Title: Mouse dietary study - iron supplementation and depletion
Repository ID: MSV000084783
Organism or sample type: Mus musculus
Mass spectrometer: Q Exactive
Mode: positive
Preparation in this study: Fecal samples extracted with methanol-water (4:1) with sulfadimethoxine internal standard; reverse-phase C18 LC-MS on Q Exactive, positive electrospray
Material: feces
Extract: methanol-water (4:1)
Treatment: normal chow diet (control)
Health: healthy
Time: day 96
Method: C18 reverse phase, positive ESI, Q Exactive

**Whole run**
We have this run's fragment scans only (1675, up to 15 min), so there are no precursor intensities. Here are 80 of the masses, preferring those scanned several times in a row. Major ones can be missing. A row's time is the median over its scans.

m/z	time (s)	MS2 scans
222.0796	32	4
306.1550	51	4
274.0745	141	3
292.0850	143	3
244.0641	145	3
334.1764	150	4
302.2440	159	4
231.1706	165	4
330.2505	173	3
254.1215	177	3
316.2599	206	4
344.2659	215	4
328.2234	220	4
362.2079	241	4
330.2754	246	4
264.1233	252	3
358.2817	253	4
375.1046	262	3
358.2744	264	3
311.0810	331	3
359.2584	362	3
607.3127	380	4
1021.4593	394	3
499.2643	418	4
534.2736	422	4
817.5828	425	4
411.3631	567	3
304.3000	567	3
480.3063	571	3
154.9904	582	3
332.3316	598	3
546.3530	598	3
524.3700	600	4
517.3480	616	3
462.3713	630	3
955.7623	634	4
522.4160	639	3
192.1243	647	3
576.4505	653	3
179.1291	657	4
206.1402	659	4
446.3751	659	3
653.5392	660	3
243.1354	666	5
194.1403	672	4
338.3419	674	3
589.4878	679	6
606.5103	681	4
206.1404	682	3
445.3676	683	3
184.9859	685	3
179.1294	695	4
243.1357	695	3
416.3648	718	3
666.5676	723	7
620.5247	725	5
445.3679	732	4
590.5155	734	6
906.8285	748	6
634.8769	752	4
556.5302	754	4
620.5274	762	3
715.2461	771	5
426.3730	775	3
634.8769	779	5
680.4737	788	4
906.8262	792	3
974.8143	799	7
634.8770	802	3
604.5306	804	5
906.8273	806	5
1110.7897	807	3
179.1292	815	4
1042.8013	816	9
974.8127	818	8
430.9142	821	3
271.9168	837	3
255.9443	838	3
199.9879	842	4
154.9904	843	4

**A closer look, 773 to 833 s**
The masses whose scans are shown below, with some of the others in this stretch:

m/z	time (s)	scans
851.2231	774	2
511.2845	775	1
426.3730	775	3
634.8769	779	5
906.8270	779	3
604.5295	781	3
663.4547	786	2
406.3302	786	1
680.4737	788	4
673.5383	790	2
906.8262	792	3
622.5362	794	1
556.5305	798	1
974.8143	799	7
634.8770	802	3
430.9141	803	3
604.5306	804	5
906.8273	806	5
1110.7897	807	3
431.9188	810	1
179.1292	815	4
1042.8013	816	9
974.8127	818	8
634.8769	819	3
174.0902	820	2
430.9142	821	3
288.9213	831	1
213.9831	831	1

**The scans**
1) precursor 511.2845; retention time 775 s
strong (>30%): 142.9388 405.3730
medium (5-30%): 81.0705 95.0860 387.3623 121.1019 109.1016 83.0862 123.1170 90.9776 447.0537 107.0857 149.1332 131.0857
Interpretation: Small ions: 149.1332 C11H17+, 131.0857 C10H11+, 123.1170 C9H15+, 121.1019 C9H13+, 109.1016 C8H13+, 107.0857 C8H11+, 95.0860 C7H11+, 83.0862 C6H11+, 81.0705 C6H9+. No confident formula. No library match.

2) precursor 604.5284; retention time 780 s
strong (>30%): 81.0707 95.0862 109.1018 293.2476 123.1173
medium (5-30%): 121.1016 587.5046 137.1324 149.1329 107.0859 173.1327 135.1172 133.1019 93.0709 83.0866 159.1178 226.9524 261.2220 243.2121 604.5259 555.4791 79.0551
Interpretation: Ion C38H70NO4+, likely [M+NH4]+ of C38H66O4; structure open. Class: Fatty Acyls.
Fragment ions:
79.0551 = C6H7+
81.0707 = C6H9+
83.0866 = C6H11+
93.0709 = C7H9+
95.0862 = C7H11+
107.0859 = C8H11+
109.1018 = C8H13+
121.1016 = C9H13+
123.1173 = C9H15+
133.1019 = C10H13+
135.1172 = C10H15+
137.1324 = C10H17+
149.1329 = C11H17+
159.1178 = C12H15+
173.1327 = C13H17+
243.2121 = C18H27+
261.2220 = C18H29O+
293.2476 = C19H33O2+
555.4791 = C37H63O3+
587.5046 = C38H67O4+ loss of NH3
604.5259 = C38H70NO4+ precursor
Chance of each structure for C38H66O4 [M+NH4]+:
5% CCC=CCC=CCC=CCCCCCCCC(=O)OC(C=CCCCCCCCC)CCCCCCCCC(=O)O
4% CCCCCCC=CCC=CCCCCCCCC(=O)OC(C=CCC=CCCCCCC)CCCCCCC(=O)O
4% CCCCCC=CCC=CCCCCCCCC(=O)OCCOC(=O)CCCCCCCC=CCC=CCCCCC
4% CCCCCC(C=CC=CCCCCCCCC(=O)OC)C(C=CC=CCCCCCCCC(=O)OC)CCCCC (in silico)
83% not listed

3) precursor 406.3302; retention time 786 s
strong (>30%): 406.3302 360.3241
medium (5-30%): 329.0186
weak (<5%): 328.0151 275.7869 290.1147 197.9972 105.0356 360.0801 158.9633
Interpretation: Ion formula probably C23H45NNaO3+. This scan alone may not settle the call.
Fragment ions:
360.3241 = C22H43NNaO+ loss of CH2O2
406.3302 = C23H45NNaO3+ precursor
Chance of each structure for C23H45NO3 [M+Na]+:
5% 11-(dodecanoylamino)undecanoic acid, CCCCCCCCCCCC(=O)NCCCCCCCCCCC(=O)O
4% Serinolamide A, CCCCCCCCCCCCCC=CCCC(=O)N(C)C(CO)COC
91% not listed

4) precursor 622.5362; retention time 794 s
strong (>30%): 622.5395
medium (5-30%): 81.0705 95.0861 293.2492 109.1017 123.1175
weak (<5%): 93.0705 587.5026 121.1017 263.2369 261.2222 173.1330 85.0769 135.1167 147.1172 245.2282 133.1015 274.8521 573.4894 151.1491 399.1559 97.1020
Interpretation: Small ions: 173.1330 C13H17+, 151.1491 C11H19+, 147.1172 C11H15+, 135.1167 C10H15+, 133.1015 C10H13+, 123.1175 C9H15+, 121.1017 C9H13+, 109.1017 C8H13+, 97.1020 C7H13+, 95.0861 C7H11+, 93.0705 C7H9+, 85.0769 C4H9N2+, 81.0705 C6H9+. No confident formula. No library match.

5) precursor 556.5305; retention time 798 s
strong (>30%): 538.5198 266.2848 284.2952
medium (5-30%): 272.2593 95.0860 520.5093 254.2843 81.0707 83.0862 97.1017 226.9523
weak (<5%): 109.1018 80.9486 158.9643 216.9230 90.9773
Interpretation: Probably Cer 34:0;O3, C34H69NO4, as [M+H]+.
Fragment ions:
81.0707 = C6H9+
83.0862 = C6H11+
95.0860 = C7H11+
97.1017 = C7H13+
254.2843 = C17H36N+
266.2848 = C18H36N+
272.2593 = C16H34NO2+
284.2952 = C18H38NO+
520.5093 = C34H66NO2+ loss of 2 H2O
538.5198 = C34H68NO3+ loss of H2O

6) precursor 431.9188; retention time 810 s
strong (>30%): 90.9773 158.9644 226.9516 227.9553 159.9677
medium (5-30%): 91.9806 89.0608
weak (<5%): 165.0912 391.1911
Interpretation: Likely inorganic or metal-containing ion.

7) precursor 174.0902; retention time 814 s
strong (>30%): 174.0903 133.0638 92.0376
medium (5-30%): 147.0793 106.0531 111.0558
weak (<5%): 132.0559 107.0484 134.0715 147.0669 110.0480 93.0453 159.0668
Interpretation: Neutral losses: HCN to 147.0793. Small ions: 132.0559 C7H6N3+. No confident formula. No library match.

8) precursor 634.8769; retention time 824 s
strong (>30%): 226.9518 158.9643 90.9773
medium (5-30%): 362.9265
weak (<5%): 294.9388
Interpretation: Likely salt cluster ion.

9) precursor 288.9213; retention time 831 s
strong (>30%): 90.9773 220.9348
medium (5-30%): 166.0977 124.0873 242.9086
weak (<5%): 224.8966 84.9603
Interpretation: Likely inorganic or metal-containing ion.

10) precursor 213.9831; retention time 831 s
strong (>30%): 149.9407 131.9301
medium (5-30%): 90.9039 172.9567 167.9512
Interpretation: Likely inorganic or metal-containing ion.

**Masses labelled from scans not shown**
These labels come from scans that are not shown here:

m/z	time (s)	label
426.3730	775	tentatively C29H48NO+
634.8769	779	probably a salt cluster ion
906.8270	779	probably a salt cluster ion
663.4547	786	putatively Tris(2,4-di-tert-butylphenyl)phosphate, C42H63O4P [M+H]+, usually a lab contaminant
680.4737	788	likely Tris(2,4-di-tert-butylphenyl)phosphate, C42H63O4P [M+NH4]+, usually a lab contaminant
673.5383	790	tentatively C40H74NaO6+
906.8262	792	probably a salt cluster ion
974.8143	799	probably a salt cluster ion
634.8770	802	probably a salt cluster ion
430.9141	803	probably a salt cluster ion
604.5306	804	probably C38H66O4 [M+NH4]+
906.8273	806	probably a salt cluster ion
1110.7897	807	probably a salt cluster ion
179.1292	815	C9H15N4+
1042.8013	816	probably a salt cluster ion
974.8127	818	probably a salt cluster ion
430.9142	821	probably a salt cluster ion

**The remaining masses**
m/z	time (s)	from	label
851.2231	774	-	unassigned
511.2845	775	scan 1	unassigned
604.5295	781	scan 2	probably C38H66O4 [M+NH4]+
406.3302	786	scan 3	tentatively C23H45NNaO3+
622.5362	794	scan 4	unassigned
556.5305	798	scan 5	likely Cer 34:0;O3, C34H69NO4 [M+H]+
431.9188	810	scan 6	probably an inorganic or metal-containing ion
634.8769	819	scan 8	probably a salt cluster ion
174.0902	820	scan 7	unassigned
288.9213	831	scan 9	probably an inorganic or metal-containing ion
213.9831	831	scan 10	probably an inorganic or metal-containing ion